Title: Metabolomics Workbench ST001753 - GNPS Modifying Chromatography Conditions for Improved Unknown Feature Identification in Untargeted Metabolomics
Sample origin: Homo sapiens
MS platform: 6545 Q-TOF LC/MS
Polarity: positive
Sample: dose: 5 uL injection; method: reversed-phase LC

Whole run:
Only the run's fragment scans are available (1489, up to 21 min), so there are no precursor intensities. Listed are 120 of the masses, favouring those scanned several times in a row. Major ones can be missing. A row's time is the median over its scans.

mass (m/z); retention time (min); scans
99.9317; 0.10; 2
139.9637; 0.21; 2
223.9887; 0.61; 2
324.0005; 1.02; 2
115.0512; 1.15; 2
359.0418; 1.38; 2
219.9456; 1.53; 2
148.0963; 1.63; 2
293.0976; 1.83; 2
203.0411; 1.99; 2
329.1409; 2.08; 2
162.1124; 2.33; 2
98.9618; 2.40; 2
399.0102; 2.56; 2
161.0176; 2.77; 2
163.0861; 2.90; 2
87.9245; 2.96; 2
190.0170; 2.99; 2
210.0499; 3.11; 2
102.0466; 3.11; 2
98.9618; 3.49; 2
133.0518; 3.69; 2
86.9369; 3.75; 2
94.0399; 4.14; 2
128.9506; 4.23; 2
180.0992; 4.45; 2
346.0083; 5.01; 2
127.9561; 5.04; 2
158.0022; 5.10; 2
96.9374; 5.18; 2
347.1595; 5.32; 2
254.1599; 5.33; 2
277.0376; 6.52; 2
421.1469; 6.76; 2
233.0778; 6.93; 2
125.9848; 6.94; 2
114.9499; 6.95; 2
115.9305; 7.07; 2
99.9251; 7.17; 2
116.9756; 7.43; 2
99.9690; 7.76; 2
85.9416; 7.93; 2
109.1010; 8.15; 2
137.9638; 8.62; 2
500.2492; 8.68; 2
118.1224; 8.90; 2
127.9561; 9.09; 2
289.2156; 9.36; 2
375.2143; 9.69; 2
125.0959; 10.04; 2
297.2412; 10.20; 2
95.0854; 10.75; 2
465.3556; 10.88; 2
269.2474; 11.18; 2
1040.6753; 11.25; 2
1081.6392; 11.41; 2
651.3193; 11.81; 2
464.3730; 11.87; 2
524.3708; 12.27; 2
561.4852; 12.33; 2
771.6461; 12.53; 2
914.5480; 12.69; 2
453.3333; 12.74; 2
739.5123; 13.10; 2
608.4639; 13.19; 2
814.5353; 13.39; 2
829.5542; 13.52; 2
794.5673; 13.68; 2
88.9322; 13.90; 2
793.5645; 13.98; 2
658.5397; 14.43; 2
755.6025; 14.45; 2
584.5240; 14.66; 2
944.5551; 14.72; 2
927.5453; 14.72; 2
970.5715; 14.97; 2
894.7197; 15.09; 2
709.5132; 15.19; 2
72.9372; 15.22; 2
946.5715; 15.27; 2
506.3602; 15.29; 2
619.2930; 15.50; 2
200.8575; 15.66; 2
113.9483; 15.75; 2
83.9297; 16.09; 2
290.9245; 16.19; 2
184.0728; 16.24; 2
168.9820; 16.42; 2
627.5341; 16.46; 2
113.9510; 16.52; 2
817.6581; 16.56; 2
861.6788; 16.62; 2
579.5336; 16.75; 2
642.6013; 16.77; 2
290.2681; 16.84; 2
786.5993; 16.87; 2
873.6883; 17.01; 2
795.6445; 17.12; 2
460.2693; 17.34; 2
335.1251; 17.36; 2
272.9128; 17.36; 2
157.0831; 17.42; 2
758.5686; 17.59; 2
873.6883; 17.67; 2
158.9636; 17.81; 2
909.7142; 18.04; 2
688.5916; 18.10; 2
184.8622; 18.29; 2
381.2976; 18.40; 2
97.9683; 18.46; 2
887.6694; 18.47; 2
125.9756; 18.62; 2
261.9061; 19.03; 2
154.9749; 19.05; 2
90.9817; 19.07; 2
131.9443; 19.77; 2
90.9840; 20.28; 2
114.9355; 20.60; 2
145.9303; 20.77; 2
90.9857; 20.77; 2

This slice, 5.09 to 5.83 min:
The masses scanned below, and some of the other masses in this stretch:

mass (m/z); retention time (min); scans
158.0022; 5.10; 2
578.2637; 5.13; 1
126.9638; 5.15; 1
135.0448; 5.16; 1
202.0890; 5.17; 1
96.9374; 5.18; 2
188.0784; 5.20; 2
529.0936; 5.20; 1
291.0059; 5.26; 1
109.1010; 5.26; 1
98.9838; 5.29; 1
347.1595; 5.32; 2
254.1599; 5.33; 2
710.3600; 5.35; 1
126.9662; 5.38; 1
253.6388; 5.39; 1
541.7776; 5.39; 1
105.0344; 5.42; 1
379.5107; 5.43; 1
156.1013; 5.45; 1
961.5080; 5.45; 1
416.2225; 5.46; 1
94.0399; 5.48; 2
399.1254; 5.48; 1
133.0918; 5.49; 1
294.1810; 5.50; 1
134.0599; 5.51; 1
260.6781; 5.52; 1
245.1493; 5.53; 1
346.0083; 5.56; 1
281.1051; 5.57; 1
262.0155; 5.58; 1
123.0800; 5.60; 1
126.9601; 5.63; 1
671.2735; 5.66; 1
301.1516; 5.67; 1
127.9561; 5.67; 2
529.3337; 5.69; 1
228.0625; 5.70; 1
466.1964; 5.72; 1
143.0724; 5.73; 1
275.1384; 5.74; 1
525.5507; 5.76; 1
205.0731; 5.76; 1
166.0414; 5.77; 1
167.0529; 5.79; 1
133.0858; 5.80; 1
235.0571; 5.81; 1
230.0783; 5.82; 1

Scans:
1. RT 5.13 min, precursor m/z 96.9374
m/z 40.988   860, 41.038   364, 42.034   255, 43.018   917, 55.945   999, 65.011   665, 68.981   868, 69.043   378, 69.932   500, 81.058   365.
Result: No confident formula. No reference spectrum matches.

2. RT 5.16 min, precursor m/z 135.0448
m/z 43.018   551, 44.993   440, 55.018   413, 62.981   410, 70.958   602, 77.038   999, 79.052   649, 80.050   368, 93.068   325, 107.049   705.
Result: Likely formula C8H6O2 ([M+H]+, ion C8H7O2+). Some main peaks are unassigned, so the spectrum may be mixed.

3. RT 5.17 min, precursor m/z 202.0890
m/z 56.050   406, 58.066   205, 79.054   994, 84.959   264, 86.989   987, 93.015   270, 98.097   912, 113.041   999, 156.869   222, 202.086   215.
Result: Best ion formula, uncertain: C9H16NO2S+. Class: Carboxylic acids and derivatives.
Possible structures for C9H15NO2S [M+H]+ (probability): 1-thia-4-azaspiro[4.5]decane-3-carboxylic acid, O=C(O)C1CSC2(CCCCC2)N1, p=0.20; 8-methyl-1-thia-4-azaspiro[4.4]nonane-3-carboxylic acid, CC1CCC2(C1)NC(C(=O)O)CS2, p=0.03; something else, p=0.77
Annotated peaks: 56.050 = C3H6N+; 58.066 = C3H8N+; 79.054 = C6H7+; 86.989 = C3H3OS+; 98.097 = C6H12N+; 113.041 = C6H9S+ (loss of C3H7NO2)

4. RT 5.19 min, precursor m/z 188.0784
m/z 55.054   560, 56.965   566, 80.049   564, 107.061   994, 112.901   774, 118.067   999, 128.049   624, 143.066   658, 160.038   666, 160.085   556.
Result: By mass alone: 55.054 C4H7+. No confident formula. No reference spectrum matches.

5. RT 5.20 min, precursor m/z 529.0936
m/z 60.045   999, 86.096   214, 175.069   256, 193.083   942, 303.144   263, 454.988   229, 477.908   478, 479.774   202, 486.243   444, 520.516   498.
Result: By mass alone: 86.096 C5H12N+, 60.045 C2H6NO+. No confident formula. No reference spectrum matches.

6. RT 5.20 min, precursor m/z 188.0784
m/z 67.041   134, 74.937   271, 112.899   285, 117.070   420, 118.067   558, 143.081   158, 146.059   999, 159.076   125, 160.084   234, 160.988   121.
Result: Precursor loses CO to 160.084. By mass alone: 159.076 C6H11N2O3+, 143.081 C6H11N2O2+. No confident formula. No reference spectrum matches.

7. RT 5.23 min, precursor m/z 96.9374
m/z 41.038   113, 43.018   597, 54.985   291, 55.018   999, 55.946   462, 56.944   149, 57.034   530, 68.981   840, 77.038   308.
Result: No confident formula. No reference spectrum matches.

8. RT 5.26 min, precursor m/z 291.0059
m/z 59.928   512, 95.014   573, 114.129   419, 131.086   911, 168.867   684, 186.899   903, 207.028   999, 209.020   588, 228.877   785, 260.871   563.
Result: By mass alone: 95.014 C5H3O2+. No confident formula. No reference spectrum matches.

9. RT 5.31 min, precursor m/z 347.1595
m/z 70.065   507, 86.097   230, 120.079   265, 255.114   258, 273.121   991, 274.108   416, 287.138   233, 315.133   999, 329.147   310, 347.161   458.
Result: Ion formula C18H23N2O5+; adduct and structure open.
Annotated peaks: 70.065 = C4H8N+; 86.097 = C5H12N+; 120.079 = C8H10N+; 255.114 = C15H15N2O2+ (loss of C3H8O3); 274.108 = C15H16NO4+ (loss of C3H7NO); 287.138 = C16H19N2O3+ (loss of C2H4O2); 315.133 = C17H19N2O4+ (loss of CH4O); 329.147 = C18H21N2O4+ (loss of H2O); 347.161 = precursor

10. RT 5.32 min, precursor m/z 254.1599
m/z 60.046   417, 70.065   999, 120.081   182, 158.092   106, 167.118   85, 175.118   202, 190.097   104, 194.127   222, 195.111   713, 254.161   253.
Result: Best ion formula, uncertain: C10H24NO6+. This spectrum alone may not be enough to confirm it.

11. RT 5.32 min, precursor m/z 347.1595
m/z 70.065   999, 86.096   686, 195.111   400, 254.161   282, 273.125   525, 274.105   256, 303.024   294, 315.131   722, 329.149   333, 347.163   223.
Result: Best ion formula, uncertain: C18H23N2O5+.
Annotated peaks: 70.065 = C4H8N+; 86.096 = C5H12N+; 273.125 = C15H17N2O3+ (loss of C3H6O2); 274.105 = C15H16NO4+ (loss of C3H7NO); 329.149 = C18H21N2O4+ (loss of H2O); 347.163 = precursor

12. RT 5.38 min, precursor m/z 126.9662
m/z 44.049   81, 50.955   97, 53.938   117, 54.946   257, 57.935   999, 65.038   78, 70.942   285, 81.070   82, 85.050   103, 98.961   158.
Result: Likely inorganic or metal-containing ion.

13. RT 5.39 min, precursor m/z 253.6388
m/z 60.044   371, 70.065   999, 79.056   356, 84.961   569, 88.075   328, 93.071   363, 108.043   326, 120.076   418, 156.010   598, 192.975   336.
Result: No confident formula. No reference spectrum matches.

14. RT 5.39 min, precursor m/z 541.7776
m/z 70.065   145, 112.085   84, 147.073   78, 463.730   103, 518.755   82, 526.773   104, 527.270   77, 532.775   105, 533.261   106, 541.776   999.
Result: Precursor loses C6H6 to 463.730. By mass alone: 70.065 C4H8N+. No confident formula. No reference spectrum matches.

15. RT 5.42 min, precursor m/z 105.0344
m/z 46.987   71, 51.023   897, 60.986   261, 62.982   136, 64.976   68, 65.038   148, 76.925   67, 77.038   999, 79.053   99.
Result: Best ion formula, uncertain: C7H5O+.
Annotated peaks: 51.023 = C4H3+ (loss of C3H2O); 77.038 = C6H5+ (loss of CO)

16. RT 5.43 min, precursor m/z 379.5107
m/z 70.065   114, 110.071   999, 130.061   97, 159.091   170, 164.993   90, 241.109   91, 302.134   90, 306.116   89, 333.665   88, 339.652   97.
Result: By mass alone: 70.065 C4H8N+. No confident formula. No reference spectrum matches.

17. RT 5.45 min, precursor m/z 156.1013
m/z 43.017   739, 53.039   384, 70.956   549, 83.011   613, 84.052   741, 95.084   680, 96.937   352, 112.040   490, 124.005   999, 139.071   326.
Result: Best ion formula, uncertain: C8H14NO2+. Some main peaks are unassigned, so the spectrum may be mixed.

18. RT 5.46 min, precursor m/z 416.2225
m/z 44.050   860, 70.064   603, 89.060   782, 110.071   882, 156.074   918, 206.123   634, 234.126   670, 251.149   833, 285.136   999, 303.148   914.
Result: By mass alone: 89.060 C4H9O2+, 44.050 C2H6N+. No confident formula. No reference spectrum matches.

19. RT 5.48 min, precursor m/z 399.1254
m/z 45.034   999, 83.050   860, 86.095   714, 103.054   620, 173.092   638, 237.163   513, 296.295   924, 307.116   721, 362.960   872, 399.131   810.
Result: By mass alone: 103.054 C8H7+, 86.095 C5H12N+, 83.050 C5H7O+, 45.034 C2H5O+. No confident formula. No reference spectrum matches.

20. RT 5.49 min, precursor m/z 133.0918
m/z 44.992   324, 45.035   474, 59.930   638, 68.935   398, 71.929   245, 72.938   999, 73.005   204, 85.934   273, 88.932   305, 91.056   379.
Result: No confident formula. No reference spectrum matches.

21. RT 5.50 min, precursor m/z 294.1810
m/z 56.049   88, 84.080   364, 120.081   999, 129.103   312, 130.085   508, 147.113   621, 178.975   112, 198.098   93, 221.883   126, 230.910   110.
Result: Tentatively phenylalanyllysine, NCCCCC(NC(=O)C(N)Cc1ccccc1)C(=O)O or a related isomer (C15H23N3O3, [M+H]+). Class: Carboxylic acids and derivatives.
Annotated peaks: 56.049 = C3H6N+; 84.080 = C5H10N+; 120.081 = C8H10N+; 129.103 = C6H13N2O+; 130.085 = C6H12NO2+; 147.113 = C6H15N2O2+

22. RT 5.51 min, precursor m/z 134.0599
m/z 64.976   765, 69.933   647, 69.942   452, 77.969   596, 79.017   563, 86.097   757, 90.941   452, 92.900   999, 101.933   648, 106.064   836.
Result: Likely formula C8H7NO ([M+H]+, ion C8H8NO+). Some main peaks are unassigned, so the spectrum may be mixed.

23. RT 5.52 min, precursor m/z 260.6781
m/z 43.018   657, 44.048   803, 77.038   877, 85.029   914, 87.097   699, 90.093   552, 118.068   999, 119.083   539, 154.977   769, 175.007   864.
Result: By mass alone: 44.048 C2H6N+, 43.018 C2H3O+. No confident formula. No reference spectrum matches.

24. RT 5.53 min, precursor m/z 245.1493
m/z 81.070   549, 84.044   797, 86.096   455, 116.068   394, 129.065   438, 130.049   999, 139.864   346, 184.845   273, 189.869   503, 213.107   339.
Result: Tentatively hexanoylglutamine, CCCCCC(=O)NC(CCC(N)=O)C(=O)O or a related isomer (C11H20N2O4, [M+H]+). Class: Carboxylic acids and derivatives.
Possible structures for C11H20N2O4 [M+H]+ (probability): hexanoylglutamine, CCCCCC(=O)NC(CCC(N)=O)C(=O)O, p=0.38; isocaproylglutamine, CC(C)CCC(=O)NC(CCC(N)=O)C(=O)O, p=0.14; something else, p=0.48
Annotated peaks: 81.070 = C6H9+; 84.044 = C4H6NO+; 86.096 = C5H12N+; 129.065 = C5H9N2O2+; 130.049 = C5H8NO3+

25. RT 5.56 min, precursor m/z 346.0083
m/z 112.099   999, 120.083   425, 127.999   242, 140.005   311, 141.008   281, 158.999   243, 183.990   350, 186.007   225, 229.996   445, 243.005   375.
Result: No confident formula. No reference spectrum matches.

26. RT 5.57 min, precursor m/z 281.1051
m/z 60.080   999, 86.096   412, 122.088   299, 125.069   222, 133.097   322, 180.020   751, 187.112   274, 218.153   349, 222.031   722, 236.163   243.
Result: Best ion formula, uncertain: C14H18ClN2O2+.
Annotated peaks: 60.080 = C3H10N+; 86.096 = C5H12N+; 133.097 = C5H13N2O2+; 180.020 = C9H7ClNO+; 187.112 = C13H15O+ (loss of CH3ClN2O); 222.031 = C11H9ClNO2+ (loss of C3H9N)

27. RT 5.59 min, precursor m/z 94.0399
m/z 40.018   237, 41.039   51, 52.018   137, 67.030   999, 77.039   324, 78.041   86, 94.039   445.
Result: Likely formula C4H3N3 ([M+H]+, ion C4H4N3+).
Annotated peaks: 40.018 = C2H2N+ (loss of C2H2N2); 52.018 = C3H2N+ (loss of CH2N2); 67.030 = C3H3N2+ (loss of HCN); 94.039 = precursor

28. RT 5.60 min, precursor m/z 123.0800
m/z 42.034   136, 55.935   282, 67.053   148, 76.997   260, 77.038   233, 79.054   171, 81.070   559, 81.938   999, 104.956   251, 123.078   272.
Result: Best ion formula, uncertain: C8H11O+. Some main peaks are unassigned, so the spectrum may be mixed.

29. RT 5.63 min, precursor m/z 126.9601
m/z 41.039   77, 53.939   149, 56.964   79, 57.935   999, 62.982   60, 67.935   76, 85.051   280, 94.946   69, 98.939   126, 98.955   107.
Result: Likely inorganic or metal-containing ion.

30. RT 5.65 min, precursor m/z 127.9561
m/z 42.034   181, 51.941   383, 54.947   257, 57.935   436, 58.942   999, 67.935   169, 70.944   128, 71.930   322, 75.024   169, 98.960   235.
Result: Likely inorganic or metal-containing ion.

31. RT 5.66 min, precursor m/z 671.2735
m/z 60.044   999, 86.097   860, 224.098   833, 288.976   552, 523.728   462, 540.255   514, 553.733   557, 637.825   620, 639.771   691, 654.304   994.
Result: By mass alone: 86.097 C5H12N+, 60.044 C2H6NO+. No confident formula. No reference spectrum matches.

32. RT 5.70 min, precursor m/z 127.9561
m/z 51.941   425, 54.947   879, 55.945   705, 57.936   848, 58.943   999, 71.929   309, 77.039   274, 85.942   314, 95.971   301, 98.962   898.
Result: Likely inorganic or metal-containing ion.

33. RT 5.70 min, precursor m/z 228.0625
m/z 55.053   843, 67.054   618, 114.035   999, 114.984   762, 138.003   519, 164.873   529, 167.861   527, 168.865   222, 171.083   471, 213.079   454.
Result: By mass alone: 67.054 C5H7+, 55.053 C4H7+. No confident formula. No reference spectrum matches.

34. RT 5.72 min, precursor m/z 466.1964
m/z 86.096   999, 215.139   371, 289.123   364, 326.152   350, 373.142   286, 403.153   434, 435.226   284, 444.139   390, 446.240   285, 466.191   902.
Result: By mass alone: 86.096 C5H12N+. No confident formula. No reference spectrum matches.

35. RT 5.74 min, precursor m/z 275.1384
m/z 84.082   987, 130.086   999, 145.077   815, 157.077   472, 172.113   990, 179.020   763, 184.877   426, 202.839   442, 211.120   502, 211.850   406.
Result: Best ion formula, uncertain: C15H19N2O3+.

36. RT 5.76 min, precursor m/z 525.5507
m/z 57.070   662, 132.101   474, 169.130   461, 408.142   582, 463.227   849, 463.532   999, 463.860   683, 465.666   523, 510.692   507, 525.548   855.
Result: By mass alone: 57.070 C4H9+. No confident formula. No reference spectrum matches.

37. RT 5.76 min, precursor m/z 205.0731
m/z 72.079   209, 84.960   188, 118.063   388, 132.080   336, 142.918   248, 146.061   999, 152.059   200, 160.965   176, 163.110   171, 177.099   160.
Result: By mass alone: 132.080 C9H10N+. No confident formula. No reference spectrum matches.

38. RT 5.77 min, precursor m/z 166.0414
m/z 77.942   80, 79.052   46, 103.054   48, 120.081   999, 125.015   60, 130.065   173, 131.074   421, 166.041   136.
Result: Best ion formula, uncertain: C9H9ClN+. May be an in-source fragment. Some main peaks are unassigned, so the spectrum may be mixed.

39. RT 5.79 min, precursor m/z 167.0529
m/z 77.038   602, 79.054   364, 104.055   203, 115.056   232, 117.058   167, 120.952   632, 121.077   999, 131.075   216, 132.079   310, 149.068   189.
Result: Precursor loses HCl to 131.075. By mass alone: 79.054 C6H7+, 77.038 C6H5+. No confident formula. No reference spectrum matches.

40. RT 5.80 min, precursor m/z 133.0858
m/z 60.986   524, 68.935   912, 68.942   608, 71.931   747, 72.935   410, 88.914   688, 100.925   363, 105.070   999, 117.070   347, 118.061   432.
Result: Best ion formula, uncertain: C6H13O3+. Some main peaks are unassigned, so the spectrum may be mixed.

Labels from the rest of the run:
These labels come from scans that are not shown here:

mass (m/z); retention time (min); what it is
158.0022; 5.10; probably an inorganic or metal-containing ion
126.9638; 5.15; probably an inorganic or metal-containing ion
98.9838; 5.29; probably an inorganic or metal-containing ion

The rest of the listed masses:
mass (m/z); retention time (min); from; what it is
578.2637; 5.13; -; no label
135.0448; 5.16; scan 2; probably C8H6O2 [M+H]+ (the spectrum may be mixed)
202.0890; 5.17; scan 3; tentatively C9H16NO2S+
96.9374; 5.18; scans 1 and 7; no label
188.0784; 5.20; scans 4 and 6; no label
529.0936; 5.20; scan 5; no label
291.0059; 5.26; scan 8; no label
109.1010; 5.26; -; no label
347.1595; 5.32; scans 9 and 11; C18H23N2O5+
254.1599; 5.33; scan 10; tentatively C10H24NO6+
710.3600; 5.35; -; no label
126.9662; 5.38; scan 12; probably an inorganic or metal-containing ion
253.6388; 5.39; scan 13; no label
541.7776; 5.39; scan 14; no label
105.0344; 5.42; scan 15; tentatively C7H5O+
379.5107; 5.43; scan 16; no label
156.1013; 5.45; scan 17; tentatively C8H14NO2+ (the spectrum may be mixed)
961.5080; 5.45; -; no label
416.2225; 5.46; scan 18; no label
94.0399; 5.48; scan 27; probably C4H3N3 [M+H]+
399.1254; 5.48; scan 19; no label
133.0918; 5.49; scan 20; no label
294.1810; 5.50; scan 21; tentatively phenylalanyllysine or an isomer, C15H23N3O3 [M+H]+
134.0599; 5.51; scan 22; probably C8H7NO [M+H]+ (the spectrum may be mixed)
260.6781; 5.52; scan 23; no label
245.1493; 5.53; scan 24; tentatively hexanoylglutamine or an isomer, C11H20N2O4 [M+H]+
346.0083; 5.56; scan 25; no label
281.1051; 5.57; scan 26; tentatively C14H18ClN2O2+
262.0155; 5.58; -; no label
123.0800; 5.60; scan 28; tentatively C8H11O+ (the spectrum may be mixed)
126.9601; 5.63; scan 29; probably an inorganic or metal-containing ion
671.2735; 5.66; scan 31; no label
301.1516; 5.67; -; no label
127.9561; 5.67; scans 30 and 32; probably an inorganic or metal-containing ion
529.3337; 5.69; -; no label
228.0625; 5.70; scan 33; no label
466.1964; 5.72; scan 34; no label
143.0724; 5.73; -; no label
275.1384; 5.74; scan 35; tentatively C15H19N2O3+
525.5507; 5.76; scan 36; no label
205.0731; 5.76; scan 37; no label
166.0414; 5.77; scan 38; tentatively C9H9ClN+ (the spectrum may be mixed)
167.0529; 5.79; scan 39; no label
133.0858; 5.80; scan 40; tentatively C6H13O3+ (the spectrum may be mixed)
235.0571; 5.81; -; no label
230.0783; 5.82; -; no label